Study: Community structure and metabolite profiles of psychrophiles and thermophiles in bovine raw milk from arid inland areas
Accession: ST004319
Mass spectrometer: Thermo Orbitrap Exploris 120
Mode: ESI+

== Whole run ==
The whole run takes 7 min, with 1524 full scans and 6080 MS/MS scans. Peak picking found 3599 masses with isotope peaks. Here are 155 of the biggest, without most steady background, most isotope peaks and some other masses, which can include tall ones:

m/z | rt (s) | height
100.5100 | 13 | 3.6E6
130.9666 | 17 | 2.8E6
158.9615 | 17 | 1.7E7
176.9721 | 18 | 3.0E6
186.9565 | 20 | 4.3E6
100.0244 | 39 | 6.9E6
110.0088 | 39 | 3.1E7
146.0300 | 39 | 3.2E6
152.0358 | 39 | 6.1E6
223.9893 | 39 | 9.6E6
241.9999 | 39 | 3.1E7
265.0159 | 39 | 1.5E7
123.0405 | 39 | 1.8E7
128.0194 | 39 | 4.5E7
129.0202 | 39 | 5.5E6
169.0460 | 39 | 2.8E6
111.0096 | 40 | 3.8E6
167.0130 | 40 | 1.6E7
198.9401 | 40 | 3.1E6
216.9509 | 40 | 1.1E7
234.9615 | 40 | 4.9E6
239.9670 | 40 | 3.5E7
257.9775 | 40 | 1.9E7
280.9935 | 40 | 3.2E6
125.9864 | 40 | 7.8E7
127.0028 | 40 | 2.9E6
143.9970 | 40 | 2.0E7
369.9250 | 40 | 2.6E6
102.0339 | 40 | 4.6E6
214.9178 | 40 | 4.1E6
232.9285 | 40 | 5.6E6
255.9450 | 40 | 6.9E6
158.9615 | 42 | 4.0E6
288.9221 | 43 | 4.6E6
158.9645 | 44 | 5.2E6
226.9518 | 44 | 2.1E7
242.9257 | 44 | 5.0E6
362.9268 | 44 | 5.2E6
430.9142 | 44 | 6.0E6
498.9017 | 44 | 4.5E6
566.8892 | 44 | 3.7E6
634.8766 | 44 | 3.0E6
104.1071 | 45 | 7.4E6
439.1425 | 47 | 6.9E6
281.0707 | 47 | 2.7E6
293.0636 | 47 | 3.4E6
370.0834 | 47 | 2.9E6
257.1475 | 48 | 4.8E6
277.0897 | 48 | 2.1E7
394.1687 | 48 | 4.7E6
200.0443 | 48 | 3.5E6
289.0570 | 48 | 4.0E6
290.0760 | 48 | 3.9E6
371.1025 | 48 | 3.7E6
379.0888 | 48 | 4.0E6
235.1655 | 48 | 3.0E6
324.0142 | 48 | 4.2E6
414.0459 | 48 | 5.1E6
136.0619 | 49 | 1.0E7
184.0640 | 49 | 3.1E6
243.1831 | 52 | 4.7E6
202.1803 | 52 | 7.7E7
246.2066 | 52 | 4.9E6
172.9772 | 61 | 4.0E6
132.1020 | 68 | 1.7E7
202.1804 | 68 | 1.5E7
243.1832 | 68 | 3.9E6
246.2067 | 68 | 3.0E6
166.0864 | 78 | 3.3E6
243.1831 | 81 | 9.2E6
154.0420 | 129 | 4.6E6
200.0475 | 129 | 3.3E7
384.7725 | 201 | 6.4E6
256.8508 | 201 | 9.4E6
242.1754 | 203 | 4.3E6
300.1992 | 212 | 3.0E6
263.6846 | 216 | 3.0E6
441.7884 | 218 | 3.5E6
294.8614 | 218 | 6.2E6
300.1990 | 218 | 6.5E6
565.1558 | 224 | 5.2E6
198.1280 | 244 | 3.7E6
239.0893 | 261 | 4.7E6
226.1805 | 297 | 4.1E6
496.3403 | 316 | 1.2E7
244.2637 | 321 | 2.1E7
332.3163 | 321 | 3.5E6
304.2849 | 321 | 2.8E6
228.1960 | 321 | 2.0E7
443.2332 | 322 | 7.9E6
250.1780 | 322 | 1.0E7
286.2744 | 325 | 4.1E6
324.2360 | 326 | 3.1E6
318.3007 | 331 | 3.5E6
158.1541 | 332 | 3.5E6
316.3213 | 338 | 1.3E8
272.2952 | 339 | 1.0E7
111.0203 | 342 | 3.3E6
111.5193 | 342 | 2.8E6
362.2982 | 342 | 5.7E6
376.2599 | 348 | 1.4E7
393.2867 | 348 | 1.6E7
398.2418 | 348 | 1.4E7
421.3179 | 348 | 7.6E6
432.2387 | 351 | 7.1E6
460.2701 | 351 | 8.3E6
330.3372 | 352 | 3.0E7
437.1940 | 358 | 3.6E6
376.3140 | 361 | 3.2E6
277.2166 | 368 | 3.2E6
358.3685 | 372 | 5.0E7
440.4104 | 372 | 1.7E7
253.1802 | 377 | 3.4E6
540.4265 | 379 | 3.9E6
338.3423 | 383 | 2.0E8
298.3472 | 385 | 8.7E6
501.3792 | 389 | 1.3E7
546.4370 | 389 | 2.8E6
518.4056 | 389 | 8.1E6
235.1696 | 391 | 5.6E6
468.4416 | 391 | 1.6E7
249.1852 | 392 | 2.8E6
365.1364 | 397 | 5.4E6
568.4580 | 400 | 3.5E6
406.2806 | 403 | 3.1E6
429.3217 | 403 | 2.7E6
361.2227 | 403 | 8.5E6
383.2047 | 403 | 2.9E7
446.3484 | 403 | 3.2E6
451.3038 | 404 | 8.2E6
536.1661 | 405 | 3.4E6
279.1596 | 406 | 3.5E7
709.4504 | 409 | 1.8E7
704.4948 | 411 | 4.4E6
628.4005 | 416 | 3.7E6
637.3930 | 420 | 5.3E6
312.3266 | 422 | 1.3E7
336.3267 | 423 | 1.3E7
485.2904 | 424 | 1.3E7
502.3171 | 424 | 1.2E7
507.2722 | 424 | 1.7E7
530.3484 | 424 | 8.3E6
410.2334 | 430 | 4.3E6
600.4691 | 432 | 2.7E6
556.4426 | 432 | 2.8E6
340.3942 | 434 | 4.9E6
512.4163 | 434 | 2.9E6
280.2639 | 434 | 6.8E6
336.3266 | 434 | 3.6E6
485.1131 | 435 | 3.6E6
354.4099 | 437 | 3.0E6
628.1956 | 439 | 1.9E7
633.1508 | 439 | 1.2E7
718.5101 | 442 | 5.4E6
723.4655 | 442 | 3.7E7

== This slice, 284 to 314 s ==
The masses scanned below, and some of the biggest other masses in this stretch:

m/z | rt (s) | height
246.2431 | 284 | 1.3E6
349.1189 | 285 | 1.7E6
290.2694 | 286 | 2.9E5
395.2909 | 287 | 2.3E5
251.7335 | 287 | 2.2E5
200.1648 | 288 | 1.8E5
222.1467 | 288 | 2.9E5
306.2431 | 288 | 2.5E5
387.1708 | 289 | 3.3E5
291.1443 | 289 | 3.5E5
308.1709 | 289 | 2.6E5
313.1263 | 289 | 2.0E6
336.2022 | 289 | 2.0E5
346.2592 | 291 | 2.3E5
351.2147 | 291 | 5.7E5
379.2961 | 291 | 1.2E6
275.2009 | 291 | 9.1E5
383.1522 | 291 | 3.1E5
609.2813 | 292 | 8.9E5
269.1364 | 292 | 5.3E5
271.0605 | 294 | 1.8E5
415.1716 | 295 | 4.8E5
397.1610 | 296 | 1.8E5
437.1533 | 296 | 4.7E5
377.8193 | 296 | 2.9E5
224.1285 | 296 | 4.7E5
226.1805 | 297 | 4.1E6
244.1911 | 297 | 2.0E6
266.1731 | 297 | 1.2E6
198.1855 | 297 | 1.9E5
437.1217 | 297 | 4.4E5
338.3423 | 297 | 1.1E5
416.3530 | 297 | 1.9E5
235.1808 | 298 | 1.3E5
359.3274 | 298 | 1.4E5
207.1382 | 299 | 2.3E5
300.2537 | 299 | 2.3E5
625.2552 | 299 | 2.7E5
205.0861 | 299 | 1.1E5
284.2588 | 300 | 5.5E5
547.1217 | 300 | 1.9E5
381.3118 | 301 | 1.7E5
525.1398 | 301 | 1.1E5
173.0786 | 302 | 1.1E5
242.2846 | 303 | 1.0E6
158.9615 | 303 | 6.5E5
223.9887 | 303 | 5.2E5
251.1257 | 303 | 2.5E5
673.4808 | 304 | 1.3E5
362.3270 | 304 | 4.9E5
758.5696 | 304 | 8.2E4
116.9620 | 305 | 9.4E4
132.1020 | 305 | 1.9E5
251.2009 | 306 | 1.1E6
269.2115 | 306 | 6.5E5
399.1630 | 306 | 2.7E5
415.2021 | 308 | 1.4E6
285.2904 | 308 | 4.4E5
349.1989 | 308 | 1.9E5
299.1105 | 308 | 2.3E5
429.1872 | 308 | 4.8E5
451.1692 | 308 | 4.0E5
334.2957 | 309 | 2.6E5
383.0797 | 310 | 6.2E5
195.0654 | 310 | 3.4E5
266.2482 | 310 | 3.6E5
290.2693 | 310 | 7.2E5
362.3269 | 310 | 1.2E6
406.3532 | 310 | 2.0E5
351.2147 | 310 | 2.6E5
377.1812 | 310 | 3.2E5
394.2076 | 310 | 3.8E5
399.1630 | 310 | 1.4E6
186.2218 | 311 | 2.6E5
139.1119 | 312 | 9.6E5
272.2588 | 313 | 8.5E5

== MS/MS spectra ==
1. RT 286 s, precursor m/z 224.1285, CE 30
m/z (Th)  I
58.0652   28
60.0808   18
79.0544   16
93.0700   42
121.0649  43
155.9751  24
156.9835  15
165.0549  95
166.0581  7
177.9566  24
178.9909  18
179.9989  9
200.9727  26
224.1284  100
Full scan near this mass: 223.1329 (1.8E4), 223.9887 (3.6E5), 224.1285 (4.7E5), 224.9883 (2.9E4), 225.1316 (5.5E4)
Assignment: Composition C12H18NO3+; not identified further. Estimated probability 1.00.
Annotated peaks: 58.0652 = C3H8N+ (C9H10O3 lost); 60.0808 = C3H10N+ (C9H8O3 lost); 79.0544 = C6H7+ (C6H11NO3 lost); 93.0700 = C7H9+ (C5H9NO3 lost); 121.0649 = C8H9O+ (C4H9NO2 lost); 165.0549 = C9H9O3+ (C3H9N lost); 224.1284 = C12H18NO3+ (precursor)

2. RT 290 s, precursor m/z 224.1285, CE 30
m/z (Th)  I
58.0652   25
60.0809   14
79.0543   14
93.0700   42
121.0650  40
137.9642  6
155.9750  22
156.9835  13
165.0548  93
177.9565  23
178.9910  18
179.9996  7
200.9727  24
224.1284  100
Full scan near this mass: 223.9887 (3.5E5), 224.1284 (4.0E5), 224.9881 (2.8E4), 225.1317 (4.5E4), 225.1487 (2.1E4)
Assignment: Composition C12H18NO3+; not identified further. Estimated probability 1.00.
Annotated peaks: 58.0652 = C3H8N+ (C9H10O3 lost); 60.0809 = C3H10N+ (C9H8O3 lost); 79.0543 = C6H7+ (C6H11NO3 lost); 93.0700 = C7H9+ (C5H9NO3 lost); 121.0650 = C8H9O+ (C4H9NO2 lost); 165.0548 = C9H9O3+ (C3H9N lost); 224.1284 = C12H18NO3+ (precursor)

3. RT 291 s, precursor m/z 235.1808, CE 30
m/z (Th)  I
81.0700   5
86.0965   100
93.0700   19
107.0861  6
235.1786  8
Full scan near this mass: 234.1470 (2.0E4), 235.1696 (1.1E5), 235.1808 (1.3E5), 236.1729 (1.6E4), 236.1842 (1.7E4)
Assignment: C14H23N2O+; most likely C14H22N2O as [M+H]+. No structure assigned. Estimated probability 0.98.
Annotated peaks: 81.0700 = C6H9+ (C8H14N2O lost); 86.0965 = C5H12N+ (C9H11NO lost); 93.0700 = C7H9+ (C7H14N2O lost); 107.0861 = C8H11+ (C6H12N2O lost); 235.1786 = C14H23N2O+ (precursor)

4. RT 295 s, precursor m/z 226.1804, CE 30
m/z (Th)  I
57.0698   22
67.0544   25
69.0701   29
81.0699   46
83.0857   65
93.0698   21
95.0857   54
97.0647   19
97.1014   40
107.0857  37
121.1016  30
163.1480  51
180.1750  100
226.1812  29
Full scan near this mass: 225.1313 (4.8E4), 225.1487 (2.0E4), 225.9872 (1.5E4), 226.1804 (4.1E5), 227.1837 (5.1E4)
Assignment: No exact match. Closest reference: FA 13:1;O2 ([M+H-H2O]+ 227.1642), shifted by -0.9840 (+HN -O). 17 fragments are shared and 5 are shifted. Ion formula C13H24NO2+. Probably O replaced by NH (such as acid to amide); the site is not known. The formula is firmer than the structure.
Annotated peaks: 57.0698 = C4H9+ (C9H15NO2 lost); 67.0544 = C5H7+ (C8H17NO2 lost); 69.0701 = C5H9+ (C8H15NO2 lost); 81.0699 = C6H9+ (C7H15NO2 lost); 83.0857 = C6H11+ (C7H13NO2 lost); 93.0698 = C7H9+ (C6H15NO2 lost); 95.0857 = C7H11+ (C6H13NO2 lost); 97.0647 = C6H9O+ (C7H15NO lost); 97.1014 = C7H13+ (C6H11NO2 lost); 107.0857 = C8H11+ (C5H13NO2 lost); 121.1016 = C9H13+ (C4H11NO2 lost); 163.1480 = C12H19+ (CH5NO2 lost); 180.1750 = C12H22N+ (CH2O2 lost); 226.1812 = C13H24NO2+ (precursor)

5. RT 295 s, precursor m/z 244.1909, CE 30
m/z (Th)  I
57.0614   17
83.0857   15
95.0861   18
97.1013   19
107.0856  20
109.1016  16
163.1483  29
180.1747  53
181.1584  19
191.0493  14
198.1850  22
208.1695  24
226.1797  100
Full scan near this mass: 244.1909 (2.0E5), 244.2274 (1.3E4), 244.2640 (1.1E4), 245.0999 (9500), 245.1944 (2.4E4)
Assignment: C13H26NO3+; most likely C13H25NO3 as [M+H]+. No structure assigned. Estimated probability 0.95. Likely class: Fatty Acyls.
Annotated peaks: 83.0857 = C6H11+ (C7H15NO3 lost); 95.0861 = C7H11+ (C6H15NO3 lost); 97.1013 = C7H13+ (C6H13NO3 lost); 107.0856 = C8H11+; 109.1016 = C8H13+ (C5H13NO3 lost); 163.1483 = C12H19+; 180.1747 = C12H22N+ (CH2O2 + H2O lost); 181.1584 = C12H21O+ (CH5NO2 lost); 198.1850 = C12H24NO+ (CH2O2 lost); 208.1695 = C13H22NO+ (2 H2O lost); 226.1797 = C13H24NO2+ (H2O lost)
Candidates for C13H25NO3 [M+H]+, with the chance of each: 13-amino-13-oxotridecanoic acid, NC(=O)CCCCCCCCCCCC(=O)O (in silico) 21%; none of these 79%

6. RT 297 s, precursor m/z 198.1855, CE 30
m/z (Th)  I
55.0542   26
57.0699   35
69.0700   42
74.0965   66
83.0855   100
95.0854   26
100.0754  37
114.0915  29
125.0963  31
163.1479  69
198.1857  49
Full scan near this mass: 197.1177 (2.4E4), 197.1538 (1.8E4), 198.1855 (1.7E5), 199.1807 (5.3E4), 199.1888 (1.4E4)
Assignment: Comes out with scan 5, which has this ion among its fragments, so it may be a piece formed before the scan. From this scan alone: Composition C12H24NO+; not identified further. Estimated probability 1.00.
Annotated peaks: 55.0542 = C4H7+ (C8H17NO lost); 57.0699 = C4H9+ (C8H15NO lost); 69.0700 = C5H9+ (C7H15NO lost); 74.0965 = C4H12N+ (C8H12O lost); 83.0855 = C6H11+ (C6H13NO lost); 95.0854 = C7H11+ (C5H13NO lost); 100.0754 = C5H10NO+ (C7H14 lost); 114.0915 = C6H12NO+ (C6H12 lost); 125.0963 = C8H13O+ (C4H11N lost); 163.1479 = C12H19+ (H2O + NH3 lost); 198.1857 = C12H24NO+ (precursor)

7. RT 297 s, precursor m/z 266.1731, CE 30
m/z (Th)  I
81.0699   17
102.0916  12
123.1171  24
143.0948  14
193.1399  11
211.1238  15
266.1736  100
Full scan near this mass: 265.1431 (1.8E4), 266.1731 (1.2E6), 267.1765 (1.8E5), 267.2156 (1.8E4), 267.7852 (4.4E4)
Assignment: Appears at about the same time as scan 5, and together they fit one molecule, C13H25NO3, as [M+H]+ there and [M+Na]+ here. So this ion is probably C13H25NNaO3+.
Annotated peaks: 81.0699 = C6H9+ (C7H16NNaO3 lost); 102.0916 = C5H12NO+ (C8H13NaO2 lost); 123.1171 = C9H15+ (C4H10NNaO3 lost); 266.1736 = C13H25NNaO3+ (precursor)

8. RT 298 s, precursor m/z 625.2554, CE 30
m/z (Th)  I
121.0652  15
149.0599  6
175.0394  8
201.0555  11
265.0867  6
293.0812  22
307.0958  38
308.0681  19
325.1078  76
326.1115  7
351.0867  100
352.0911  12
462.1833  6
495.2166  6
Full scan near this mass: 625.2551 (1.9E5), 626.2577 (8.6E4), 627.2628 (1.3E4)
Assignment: Likely Grossamide or its isomer, COc1cc(C2Oc3c(OC)cc(C=CC(=O)NCCc4ccc(O)cc4)cc3C2C(=O)NCCc2ccc(O)cc2)ccc1O or a close isomer (C36H36N2O8, [M+H]+). Estimated probability 0.85.
Annotated peaks: 121.0652 = C8H9O+; 149.0599 = C9H9O2+; 175.0394 = C10H7O3+; 201.0555 = C12H9O3+; 265.0867 = C17H13O3+; 293.0812 = C18H13O4+; 308.0681 = C18H12O5+•; 325.1078 = C19H17O5+; 351.0867 = C20H15O6+; 495.2166 = C32H31O5+ (C4H6N2O3 lost)
Candidates for C36H36N2O8 [M+H]+, with the chance of each: Grossamide or its isomer, COc1cc(C2Oc3c(OC)cc(C=CC(=O)NCCc4ccc(O)cc4)cc3C2C(=O)NCCc2ccc(O)cc2)ccc1O 36%; COc1cc(C=C(C(=O)NCCc2ccc(O)cc2)C(=Cc2ccc(O)c(OC)c2)C(=O)NCCc2ccc(O)cc2)ccc1O 5%; COc1cc(O)cc(C2Oc3c(OC)cc(C=CC(=O)NCCc4ccc(O)cc4)cc3C2C(=O)NCCc2ccc(O)cc2)c1 3%; none of these 56%

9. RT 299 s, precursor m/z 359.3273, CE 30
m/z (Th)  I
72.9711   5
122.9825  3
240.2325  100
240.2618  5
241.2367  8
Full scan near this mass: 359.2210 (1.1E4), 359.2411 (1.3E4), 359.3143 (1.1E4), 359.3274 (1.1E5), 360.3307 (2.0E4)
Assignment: Composition C20H43N2O3+; not identified further. Estimated probability 0.97.
Annotated peaks: 240.2325 = C15H30NO+ (C5H13NO2 lost)

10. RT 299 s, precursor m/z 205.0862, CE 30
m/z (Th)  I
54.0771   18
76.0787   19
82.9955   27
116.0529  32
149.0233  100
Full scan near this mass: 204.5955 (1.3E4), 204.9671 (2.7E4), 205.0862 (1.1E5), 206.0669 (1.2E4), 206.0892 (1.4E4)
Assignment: Composition C12H13O3+; not identified further. Estimated probability 0.92.
Annotated peaks: 149.0233 = C8H5O3+ (C4H8 lost)
Candidates for C12H14O4 [M+H-H2O]+, with the chance of each: Monobutyl phthalate, CCCCOC(=O)c1ccccc1C(=O)O 11%; none of these 89%

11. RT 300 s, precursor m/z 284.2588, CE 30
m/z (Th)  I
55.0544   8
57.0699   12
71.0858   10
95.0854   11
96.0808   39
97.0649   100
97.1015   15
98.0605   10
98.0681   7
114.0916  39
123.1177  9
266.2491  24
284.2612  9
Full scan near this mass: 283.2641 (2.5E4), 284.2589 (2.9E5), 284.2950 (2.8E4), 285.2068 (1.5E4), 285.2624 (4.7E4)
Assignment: Composition C17H34NO2+; not identified further. Estimated probability 0.99.
Annotated peaks: 55.0544 = C4H7+; 57.0699 = C4H9+; 71.0858 = C5H11+; 95.0854 = C7H11+ (C10H23NO2 lost); 96.0808 = C6H10N+ (C11H24O2 lost); 97.0649 = C6H9O+ (C11H25NO lost); 97.1015 = C7H13+ (C10H21NO2 lost); 98.0605 = C5H8NO+ (C12H26O lost); 114.0916 = C6H12NO+ (C11H22O lost); 123.1177 = C9H15+ (C8H19NO2 lost); 266.2491 = C17H32NO+ (H2O lost); 284.2612 = C17H34NO2+ (precursor)

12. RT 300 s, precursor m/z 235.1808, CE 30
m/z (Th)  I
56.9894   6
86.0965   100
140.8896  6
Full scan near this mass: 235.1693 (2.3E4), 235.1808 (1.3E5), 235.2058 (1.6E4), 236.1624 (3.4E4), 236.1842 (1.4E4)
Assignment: C14H23N2O+; most likely C14H22N2O as [M+H]+. No structure assigned. Estimated probability 0.92.
Annotated peaks: 86.0965 = C5H12N+ (C9H11NO lost)

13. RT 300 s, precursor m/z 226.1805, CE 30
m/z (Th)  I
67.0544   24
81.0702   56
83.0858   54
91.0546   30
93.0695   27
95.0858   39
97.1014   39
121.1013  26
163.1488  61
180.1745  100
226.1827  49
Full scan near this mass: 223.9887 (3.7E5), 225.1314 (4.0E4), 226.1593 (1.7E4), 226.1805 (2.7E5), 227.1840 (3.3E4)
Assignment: Composition C13H24NO2+; not identified further. Estimated probability 1.00.
Annotated peaks: 67.0544 = C5H7+ (C8H17NO2 lost); 81.0702 = C6H9+ (C7H15NO2 lost); 83.0858 = C6H11+ (C7H13NO2 lost); 91.0546 = C7H7+; 93.0695 = C7H9+ (C6H15NO2 lost); 95.0858 = C7H11+ (C6H13NO2 lost); 97.1014 = C7H13+ (C6H11NO2 lost); 121.1013 = C9H13+ (C4H11NO2 lost); 163.1488 = C12H19+ (CH5NO2 lost); 180.1745 = C12H22N+ (CH2O2 lost); 226.1827 = C13H24NO2+ (precursor)

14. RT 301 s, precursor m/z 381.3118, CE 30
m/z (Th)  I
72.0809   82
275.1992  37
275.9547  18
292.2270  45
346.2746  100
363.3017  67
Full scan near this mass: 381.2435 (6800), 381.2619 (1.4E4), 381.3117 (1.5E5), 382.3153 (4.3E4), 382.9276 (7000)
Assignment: Best ion formula, uncertain: C22H41N2O3+. Estimated probability 0.88.
Annotated peaks: 72.0809 = C4H10N+; 292.2270 = C18H30NO2+ (C4H11NO lost); 346.2746 = C22H36NO2+ (H2O + NH3 lost); 363.3017 = C22H39N2O2+ (H2O lost)

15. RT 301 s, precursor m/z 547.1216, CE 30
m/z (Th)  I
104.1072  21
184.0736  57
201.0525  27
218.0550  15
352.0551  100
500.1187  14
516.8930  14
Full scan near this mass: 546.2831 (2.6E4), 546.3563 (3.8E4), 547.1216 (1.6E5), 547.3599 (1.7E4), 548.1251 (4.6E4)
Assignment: By mass alone: 104.1072 C5H14NO+. Often a marker: 104.1072 (choline); isomers are possible.

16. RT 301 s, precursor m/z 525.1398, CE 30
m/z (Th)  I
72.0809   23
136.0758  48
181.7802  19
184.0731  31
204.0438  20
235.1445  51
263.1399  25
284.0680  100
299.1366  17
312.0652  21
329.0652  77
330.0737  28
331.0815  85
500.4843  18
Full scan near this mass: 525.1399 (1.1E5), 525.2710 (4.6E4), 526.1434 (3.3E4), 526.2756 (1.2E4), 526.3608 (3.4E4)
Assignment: By mass alone: 136.0758 C8H10NO+, 72.0809 C4H10N+. Often a marker: 136.0758 (tyrosine immonium); isomers are possible.

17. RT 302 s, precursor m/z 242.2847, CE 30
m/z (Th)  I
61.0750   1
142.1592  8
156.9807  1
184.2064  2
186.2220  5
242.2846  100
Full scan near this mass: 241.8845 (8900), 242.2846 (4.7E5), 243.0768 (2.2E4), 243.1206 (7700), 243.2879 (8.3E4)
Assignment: Composition C16H36N+; not identified further. Estimated probability 1.00.
Annotated peaks: 142.1592 = C9H20N+ (C7H16 lost); 184.2064 = C12H26N+ (C4H10 lost); 186.2220 = C12H28N+ (C4H8 lost); 242.2846 = C16H36N+ (precursor)

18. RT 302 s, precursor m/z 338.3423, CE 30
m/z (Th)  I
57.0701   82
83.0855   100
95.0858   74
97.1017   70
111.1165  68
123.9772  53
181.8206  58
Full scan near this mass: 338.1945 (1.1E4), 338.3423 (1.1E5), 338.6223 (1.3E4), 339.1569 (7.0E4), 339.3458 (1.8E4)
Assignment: Composition C22H44NO+; not identified further. Estimated probability 0.95.
Annotated peaks: 57.0701 = C4H9+; 83.0855 = C6H11+; 95.0858 = C7H11+; 97.1017 = C7H13+; 111.1165 = C8H15+

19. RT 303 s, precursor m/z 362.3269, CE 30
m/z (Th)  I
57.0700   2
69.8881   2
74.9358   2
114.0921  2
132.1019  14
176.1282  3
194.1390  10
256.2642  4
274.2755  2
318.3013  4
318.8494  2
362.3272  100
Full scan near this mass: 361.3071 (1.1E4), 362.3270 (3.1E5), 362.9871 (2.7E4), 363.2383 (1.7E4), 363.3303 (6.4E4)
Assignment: C20H44NO4+; most likely C20H44NO4 as [M]+. No structure assigned. Estimated probability 0.95. Likely class: Organooxygen compounds.
Annotated peaks: 57.0700 = C4H9+; 114.0921 = C6H12NO+; 132.1019 = C6H14NO2+; 176.1282 = C8H18NO3+ (C12H26O lost); 194.1390 = C8H20NO4+ (C12H24 lost); 256.2642 = C16H34NO+ (C4H10O3 lost); 318.3013 = C18H40NO3+ (C2H4O lost); 362.3272 = C20H44NO4+ (precursor)
Candidates for C20H44NO4 [M]+, with the chance of each: CCCCCCCCCCCC[N+](CCO)(CCO)CCOCCO (in silico) 19%; none of these 81%

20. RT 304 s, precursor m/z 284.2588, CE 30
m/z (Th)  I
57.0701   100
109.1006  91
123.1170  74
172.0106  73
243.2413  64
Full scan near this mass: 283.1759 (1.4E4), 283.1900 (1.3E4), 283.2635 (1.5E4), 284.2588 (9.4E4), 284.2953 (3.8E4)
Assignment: Composition C17H34NO2+; not identified further. Estimated probability 0.97.
Annotated peaks: 57.0701 = C4H9+; 109.1006 = C8H13+ (C9H21NO2 lost); 123.1170 = C9H15+ (C8H19NO2 lost)
Candidates for C17H30O2 [M+NH4]+, with the chance of each: CCC(O)(C=CCO)CCC1C(C)=CCCC1(C)C 14%; none of these 86%

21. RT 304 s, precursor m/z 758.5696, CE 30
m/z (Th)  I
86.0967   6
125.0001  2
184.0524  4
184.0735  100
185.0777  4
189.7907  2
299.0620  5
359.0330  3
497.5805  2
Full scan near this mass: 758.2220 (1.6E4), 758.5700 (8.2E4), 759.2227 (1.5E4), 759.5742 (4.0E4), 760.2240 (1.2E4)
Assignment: PC 34:2, C42H80NO8P, [M+H]+; phosphatidylcholine by its class-specific fragments. Only the total of carbons and double bonds is known.
Annotated peaks: 86.0967 = C5H12N+; 184.0735 = C5H15NO4P+

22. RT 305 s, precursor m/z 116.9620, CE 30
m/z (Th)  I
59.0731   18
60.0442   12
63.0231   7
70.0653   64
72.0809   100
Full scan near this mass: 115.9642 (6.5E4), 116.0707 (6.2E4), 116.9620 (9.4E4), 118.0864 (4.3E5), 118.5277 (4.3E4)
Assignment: Not annotated.

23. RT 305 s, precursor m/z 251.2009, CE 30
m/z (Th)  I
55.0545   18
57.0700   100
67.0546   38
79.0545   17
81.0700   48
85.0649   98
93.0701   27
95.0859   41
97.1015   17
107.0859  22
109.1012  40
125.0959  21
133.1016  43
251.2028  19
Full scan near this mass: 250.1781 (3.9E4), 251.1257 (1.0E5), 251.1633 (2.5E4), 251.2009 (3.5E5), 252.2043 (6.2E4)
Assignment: Composition C16H27O2+; not identified further. Estimated probability 1.00.
Annotated peaks: 55.0545 = C4H7+ (C12H20O2 lost); 57.0700 = C4H9+ (C12H18O2 lost); 67.0546 = C5H7+ (C11H20O2 lost); 79.0545 = C6H7+ (C10H20O2 lost); 81.0700 = C6H9+ (C10H18O2 lost); 85.0649 = C5H9O+ (C11H18O lost); 93.0701 = C7H9+ (C9H18O2 lost); 95.0859 = C7H11+ (C9H16O2 lost); 97.1015 = C7H13+ (C9H14O2 lost); 107.0859 = C8H11+ (C8H16O2 lost); 109.1012 = C8H13+ (C8H14O2 lost); 125.0959 = C8H13O+ (C8H14O lost); 133.1016 = C10H13+ (C6H14O2 lost); 251.2028 = C16H27O2+ (precursor)

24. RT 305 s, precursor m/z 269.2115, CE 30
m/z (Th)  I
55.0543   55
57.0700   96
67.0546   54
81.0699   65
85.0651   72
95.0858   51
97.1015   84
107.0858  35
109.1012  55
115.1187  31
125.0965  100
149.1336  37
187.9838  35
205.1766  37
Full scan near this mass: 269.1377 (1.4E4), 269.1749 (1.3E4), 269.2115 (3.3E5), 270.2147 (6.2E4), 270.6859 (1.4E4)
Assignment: Composition C16H29O3+; not identified further. Estimated probability 0.96.
Annotated peaks: 55.0543 = C4H7+; 57.0700 = C4H9+; 67.0546 = C5H7+; 81.0699 = C6H9+ (C10H20O3 lost); 85.0651 = C5H9O+ (C11H20O2 lost); 95.0858 = C7H11+ (C9H18O3 lost); 97.1015 = C7H13+ (C9H16O3 lost); 107.0858 = C8H11+ (C8H18O3 lost); 109.1012 = C8H13+ (C8H16O3 lost); 125.0965 = C8H13O+ (C8H16O2 lost); 149.1336 = C11H17+ (C5H12O3 lost)

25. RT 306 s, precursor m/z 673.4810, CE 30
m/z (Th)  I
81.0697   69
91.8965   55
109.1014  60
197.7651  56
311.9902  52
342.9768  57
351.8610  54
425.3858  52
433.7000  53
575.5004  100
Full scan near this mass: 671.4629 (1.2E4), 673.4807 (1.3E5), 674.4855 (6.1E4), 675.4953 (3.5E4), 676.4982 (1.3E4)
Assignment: Best ion formula, uncertain: C37H70O8P+.

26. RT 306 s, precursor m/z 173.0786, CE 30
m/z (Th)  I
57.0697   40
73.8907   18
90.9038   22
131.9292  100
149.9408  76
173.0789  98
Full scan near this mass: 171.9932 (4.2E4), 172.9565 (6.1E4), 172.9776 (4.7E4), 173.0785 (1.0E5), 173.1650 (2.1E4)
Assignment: Likely inorganic or metal-containing ion. This scan alone may not settle the call. Estimated probability 0.78. The spectrum may be mixed.

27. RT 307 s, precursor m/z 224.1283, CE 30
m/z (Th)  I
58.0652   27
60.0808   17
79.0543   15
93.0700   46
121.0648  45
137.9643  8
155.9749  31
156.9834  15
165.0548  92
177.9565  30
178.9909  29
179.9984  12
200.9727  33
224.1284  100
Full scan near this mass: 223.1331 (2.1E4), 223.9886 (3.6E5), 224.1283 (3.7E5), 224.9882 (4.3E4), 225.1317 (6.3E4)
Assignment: Best ion formula, uncertain: C12H18NO3+. Estimated probability 0.76. The spectrum may be mixed.
Annotated peaks: 58.0652 = C3H8N+ (C9H10O3 lost); 60.0808 = C3H10N+ (C9H8O3 lost); 79.0543 = C6H7+ (C6H11NO3 lost); 93.0700 = C7H9+ (C5H9NO3 lost); 121.0648 = C8H9O+ (C4H9NO2 lost); 165.0548 = C9H9O3+ (C3H9N lost); 224.1284 = C12H18NO3+ (precursor)

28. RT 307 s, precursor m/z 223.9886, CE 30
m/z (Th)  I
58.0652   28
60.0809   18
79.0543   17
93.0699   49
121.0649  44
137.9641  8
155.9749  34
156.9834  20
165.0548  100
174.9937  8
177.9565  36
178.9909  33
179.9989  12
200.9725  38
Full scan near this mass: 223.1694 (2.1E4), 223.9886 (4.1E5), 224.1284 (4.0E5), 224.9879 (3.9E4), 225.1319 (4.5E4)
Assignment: Mass differences fit CO2 to 179.9989.

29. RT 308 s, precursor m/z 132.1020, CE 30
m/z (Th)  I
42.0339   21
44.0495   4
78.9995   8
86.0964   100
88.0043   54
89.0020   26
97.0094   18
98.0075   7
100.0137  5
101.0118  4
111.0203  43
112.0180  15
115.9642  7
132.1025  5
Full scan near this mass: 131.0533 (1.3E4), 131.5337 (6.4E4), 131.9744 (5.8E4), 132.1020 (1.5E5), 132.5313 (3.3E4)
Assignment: C6H14NO2+; most likely C6H13NO2 as [M+H]+. No structure assigned. Some main peaks are unassigned, so the spectrum may be mixed. The spectrum may be mixed.

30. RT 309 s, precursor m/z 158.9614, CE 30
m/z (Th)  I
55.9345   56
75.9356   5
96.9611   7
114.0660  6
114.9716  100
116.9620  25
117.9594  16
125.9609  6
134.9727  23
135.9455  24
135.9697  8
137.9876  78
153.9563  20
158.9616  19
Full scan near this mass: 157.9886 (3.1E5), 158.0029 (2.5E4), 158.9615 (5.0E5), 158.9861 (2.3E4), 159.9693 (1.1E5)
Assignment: Likely salt cluster ion. Estimated probability 0.80.

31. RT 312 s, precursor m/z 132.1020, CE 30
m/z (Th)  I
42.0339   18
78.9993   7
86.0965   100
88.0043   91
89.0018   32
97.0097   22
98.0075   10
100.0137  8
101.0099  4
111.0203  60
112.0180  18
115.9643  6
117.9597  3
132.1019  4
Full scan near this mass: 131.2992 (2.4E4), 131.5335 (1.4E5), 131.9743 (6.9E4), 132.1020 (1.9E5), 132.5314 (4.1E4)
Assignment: Tentatively Leucine, CC(C)CC(N)C(=O)O or a related isomer (C6H13NO2, [M+H]+). Some main peaks are unassigned, so the spectrum may be mixed. The spectrum may be mixed.

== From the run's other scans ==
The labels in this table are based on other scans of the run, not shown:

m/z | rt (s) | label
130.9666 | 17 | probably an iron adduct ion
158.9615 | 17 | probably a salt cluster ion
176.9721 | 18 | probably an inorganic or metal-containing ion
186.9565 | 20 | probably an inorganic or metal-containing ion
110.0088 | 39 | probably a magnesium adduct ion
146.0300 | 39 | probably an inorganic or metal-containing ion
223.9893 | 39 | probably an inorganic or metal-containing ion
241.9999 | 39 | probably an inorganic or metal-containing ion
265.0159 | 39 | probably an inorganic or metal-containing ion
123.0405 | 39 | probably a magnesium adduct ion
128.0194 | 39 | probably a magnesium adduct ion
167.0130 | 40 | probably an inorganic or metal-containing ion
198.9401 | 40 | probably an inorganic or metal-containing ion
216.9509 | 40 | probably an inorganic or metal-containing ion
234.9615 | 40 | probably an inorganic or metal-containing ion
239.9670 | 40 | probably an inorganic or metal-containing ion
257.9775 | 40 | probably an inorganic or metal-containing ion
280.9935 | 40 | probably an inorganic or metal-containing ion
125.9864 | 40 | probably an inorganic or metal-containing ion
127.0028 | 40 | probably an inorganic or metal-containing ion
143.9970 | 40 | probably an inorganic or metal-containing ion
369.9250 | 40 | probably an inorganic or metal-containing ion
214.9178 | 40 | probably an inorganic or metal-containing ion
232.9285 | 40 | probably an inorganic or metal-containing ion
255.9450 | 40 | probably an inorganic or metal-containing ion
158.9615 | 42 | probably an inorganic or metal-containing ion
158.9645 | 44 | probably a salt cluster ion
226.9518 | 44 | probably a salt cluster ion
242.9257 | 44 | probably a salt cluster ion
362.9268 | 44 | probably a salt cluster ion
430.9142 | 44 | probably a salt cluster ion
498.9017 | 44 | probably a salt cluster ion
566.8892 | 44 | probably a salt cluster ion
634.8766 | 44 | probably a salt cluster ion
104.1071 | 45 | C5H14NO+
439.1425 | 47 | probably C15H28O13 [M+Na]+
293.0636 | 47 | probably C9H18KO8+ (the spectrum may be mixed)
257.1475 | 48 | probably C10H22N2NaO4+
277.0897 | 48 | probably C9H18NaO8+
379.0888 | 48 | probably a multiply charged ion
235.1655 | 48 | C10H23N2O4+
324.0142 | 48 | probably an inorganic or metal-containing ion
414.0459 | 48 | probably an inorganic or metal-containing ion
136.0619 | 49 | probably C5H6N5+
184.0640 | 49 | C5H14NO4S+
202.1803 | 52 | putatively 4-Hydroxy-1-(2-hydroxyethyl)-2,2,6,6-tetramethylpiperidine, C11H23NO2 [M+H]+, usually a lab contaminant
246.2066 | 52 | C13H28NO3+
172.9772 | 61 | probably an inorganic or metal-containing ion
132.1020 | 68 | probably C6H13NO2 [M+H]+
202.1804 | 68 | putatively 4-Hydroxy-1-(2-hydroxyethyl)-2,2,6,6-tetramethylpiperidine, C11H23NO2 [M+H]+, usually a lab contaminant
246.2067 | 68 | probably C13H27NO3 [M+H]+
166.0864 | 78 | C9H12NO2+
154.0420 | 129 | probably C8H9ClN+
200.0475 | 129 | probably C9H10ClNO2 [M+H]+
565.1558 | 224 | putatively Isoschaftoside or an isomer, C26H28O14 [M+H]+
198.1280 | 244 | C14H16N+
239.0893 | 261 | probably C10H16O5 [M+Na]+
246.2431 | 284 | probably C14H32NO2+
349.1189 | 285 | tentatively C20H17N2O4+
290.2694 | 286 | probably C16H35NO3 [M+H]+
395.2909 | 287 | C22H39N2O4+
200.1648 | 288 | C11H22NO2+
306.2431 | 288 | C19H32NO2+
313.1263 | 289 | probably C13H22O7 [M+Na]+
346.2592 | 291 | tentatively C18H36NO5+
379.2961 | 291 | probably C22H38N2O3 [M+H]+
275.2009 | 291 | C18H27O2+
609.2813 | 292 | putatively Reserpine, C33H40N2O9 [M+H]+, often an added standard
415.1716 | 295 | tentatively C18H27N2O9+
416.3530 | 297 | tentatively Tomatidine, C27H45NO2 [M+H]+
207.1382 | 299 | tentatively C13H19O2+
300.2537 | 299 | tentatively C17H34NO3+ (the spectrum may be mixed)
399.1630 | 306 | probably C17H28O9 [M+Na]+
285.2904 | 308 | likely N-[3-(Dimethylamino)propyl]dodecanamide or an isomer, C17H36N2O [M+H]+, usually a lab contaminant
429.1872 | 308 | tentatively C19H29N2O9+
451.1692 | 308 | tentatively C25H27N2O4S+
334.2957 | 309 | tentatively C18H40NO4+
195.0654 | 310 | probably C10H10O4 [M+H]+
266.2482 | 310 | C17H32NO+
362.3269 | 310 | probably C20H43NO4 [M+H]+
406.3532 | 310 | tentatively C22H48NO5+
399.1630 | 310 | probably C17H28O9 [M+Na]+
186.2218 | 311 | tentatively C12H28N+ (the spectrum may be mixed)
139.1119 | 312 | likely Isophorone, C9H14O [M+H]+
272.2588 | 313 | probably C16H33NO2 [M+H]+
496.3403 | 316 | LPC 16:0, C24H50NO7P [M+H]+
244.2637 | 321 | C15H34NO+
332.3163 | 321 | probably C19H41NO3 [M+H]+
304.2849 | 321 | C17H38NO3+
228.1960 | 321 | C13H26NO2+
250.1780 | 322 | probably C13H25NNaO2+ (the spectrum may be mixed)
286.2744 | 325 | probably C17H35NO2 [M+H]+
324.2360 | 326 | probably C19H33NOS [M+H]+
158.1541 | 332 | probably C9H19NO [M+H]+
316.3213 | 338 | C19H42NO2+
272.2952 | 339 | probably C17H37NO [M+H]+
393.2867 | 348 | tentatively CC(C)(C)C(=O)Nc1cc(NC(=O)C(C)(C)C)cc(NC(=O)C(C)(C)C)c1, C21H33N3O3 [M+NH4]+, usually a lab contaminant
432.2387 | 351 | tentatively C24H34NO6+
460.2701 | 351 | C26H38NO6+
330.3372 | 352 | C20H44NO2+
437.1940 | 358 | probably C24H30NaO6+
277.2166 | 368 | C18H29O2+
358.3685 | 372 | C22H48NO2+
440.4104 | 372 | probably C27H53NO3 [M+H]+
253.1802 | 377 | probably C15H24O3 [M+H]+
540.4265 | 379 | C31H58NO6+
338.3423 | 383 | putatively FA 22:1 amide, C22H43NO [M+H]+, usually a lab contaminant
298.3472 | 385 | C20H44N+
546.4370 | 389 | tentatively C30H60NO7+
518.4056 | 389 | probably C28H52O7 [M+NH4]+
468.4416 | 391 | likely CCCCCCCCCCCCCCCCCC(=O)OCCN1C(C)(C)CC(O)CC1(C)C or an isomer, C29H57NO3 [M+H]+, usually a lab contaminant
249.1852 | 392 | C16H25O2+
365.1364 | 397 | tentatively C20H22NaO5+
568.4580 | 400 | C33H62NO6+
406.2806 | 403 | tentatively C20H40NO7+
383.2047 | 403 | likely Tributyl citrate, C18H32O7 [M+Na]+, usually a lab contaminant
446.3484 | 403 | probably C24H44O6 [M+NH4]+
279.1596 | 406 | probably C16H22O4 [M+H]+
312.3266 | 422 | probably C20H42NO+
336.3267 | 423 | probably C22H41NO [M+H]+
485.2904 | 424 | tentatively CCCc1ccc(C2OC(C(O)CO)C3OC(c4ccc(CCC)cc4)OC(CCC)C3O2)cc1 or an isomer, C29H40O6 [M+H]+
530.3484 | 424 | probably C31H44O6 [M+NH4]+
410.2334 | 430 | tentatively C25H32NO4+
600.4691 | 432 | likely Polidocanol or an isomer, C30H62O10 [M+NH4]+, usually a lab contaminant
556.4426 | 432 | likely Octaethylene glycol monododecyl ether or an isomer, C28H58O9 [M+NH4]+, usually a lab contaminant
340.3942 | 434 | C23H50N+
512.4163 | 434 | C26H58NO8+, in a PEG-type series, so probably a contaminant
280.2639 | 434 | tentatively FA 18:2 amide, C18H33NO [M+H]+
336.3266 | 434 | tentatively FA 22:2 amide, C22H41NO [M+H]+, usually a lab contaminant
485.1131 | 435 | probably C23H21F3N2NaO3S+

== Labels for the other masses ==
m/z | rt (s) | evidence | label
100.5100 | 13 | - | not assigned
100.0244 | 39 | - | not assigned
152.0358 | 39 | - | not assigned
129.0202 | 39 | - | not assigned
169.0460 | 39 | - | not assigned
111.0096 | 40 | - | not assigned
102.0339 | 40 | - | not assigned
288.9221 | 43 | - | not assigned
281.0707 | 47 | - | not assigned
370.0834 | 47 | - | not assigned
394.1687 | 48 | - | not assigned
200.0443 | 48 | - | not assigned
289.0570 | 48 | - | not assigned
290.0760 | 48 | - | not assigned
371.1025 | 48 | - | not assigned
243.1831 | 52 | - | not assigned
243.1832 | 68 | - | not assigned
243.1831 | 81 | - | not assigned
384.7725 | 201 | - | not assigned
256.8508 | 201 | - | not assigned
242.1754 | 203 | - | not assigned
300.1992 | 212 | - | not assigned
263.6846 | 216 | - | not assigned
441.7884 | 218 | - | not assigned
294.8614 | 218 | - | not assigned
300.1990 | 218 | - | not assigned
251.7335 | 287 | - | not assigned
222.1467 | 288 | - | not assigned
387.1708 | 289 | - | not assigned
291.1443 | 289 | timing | probably [M+H]+ of the molecule that gives 313.1263 (C13H22O7)
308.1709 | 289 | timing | probably [M+NH4]+ of the molecule that gives 313.1263 (C13H22O7)
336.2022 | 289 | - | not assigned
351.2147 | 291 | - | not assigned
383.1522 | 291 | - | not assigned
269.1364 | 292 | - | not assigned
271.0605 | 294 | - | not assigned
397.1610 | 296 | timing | probably [M+H-H2O]+ of the molecule that gives 415.1716 (tentatively C18H26N2O9)
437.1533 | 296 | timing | probably [M+Na]+ of the molecule that gives 415.1716 (tentatively C18H26N2O9)
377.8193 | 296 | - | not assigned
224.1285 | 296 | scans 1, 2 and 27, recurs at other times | C12H18NO3+ (perhaps background, or a peak's tail)
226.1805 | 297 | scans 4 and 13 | C13H24NO2+
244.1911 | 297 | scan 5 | probably C13H25NO3 [M+H]+
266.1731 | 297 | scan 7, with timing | probably [M+Na]+ of the molecule that gives 244.1911 (C13H25NO3)
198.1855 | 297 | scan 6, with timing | C12H24NO+, probably an in-source fragment of the molecule that gives 244.1911 (C13H25NO3)
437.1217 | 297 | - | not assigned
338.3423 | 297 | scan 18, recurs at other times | C22H44NO+ (perhaps background, or a peak's tail)
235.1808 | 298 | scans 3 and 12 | probably C14H22N2O [M+H]+
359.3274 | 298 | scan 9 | C20H43N2O3+
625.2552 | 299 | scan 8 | likely Grossamide or its isomer, C36H36N2O8 [M+H]+
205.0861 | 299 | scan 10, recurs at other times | C12H13O3+ (perhaps background, or a peak's tail)
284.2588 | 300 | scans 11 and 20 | C17H34NO2+
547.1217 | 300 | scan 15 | not assigned
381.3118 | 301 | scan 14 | tentatively C22H41N2O3+
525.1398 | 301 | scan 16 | not assigned
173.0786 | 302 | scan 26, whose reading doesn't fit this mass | not assigned
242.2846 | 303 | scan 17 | C16H36N+
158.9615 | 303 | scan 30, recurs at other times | probably a salt cluster ion (perhaps background, or a peak's tail)
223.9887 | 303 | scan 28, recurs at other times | not assigned (perhaps background, or a peak's tail)
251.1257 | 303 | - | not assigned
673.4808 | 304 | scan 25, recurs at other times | tentatively C37H70O8P+ (perhaps background, or a peak's tail)
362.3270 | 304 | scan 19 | probably C20H44NO4 [M]+
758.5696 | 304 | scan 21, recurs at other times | PC 34:2, C42H80NO8P [M+H]+ (perhaps background, or a peak's tail)
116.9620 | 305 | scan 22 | not assigned
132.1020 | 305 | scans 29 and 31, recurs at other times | tentatively Leucine or an isomer, C6H13NO2 [M+H]+ (the spectrum may be mixed) (perhaps background, or a peak's tail)
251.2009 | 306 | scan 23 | C16H27O2+
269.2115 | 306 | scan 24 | C16H29O3+
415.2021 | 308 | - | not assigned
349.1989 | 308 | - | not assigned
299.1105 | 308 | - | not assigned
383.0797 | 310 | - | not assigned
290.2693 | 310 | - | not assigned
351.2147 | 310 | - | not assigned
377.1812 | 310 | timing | probably [M+H]+ of the molecule that gives 399.1630 (C17H28O9)
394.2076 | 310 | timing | probably [M+NH4]+ of the molecule that gives 399.1630 (C17H28O9)
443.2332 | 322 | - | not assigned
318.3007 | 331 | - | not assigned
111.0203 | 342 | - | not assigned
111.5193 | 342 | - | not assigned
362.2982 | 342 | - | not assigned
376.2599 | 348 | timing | probably [M+H]+ of the molecule that gives 393.2867 (C21H33N3O3), usually a lab contaminant
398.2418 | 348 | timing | probably [M+Na]+ of the molecule that gives 393.2867 (C21H33N3O3), usually a lab contaminant
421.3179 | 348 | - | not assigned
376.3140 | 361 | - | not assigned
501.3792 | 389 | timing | probably [M+H]+ of the molecule that gives 518.4056 (C28H52O7)
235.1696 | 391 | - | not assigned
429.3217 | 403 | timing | probably [M+H]+ of the molecule that gives 446.3484 (C24H44O6)
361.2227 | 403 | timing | probably [M+H]+ of the molecule that gives 383.2047 (likely Tributyl citrate), usually a lab contaminant
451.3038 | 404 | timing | probably [M+Na]+ of the molecule that gives 446.3484 (C24H44O6)
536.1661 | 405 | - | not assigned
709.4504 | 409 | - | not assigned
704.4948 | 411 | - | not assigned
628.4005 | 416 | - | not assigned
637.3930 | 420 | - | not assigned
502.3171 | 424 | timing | probably [M+NH4]+ of the molecule that gives 485.2904 (C29H40O6)
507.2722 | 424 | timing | probably [M+Na]+ of the molecule that gives 485.2904 (C29H40O6)
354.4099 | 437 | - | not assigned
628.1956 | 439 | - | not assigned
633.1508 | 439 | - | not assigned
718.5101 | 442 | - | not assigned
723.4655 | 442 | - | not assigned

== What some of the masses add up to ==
- At 289 s, 3 masses probably come from one molecule, C13H22O7: 313.1263 [M+Na]+, 291.1443 [M+H]+ and 308.1709 [M+NH4]+.
- At 295 s, 3 masses probably come from one molecule, C18H26N2O9: 415.1716 [M+H]+, 437.1533 [M+Na]+ and 397.1610 [M+H-H2O]+.
- At 297 s, 3 masses probably come from one molecule, C13H25NO3: 244.1911 [M+H]+, 266.1731 [M+Na]+ and 198.1855 fragment.
- At 310 s, 3 masses probably come from one molecule, C17H28O9: 399.1630 [M+Na]+, 377.1812 [M+H]+ and 394.2076 [M+NH4]+.
- At 348 s, 3 masses probably come from one molecule, tentatively CC(C)(C)C(=O)Nc1cc(NC(=O)C(C)(C)C)cc(NC(=O)C(C)(C)C)c1 (C21H33N3O3), usually a lab contaminant: 393.2867 [M+NH4]+, 376.2599 [M+H]+ and 398.2418 [M+Na]+.
- At 389 s, 2 masses probably come from one molecule, C28H52O7: 518.4056 [M+NH4]+ and 501.3792 [M+H]+.
- At 403 s, 2 masses probably come from one molecule, likely Tributyl citrate (C18H32O7), usually a lab contaminant: 383.2047 [M+Na]+ and 361.2227 [M+H]+.
- At 403 s, 3 masses probably come from one molecule, C24H44O6: 446.3484 [M+NH4]+, 429.3217 [M+H]+ and 451.3038 [M+Na]+.
- At 424 s, 3 masses probably come from one molecule, tentatively CCCc1ccc(C2OC(C(O)CO)C3OC(c4ccc(CCC)cc4)OC(CCC)C3O2)cc1 or an isomer (C29H40O6): 485.2904 [M+H]+, 507.2722 [M+Na]+ and 502.3171 [M+NH4]+.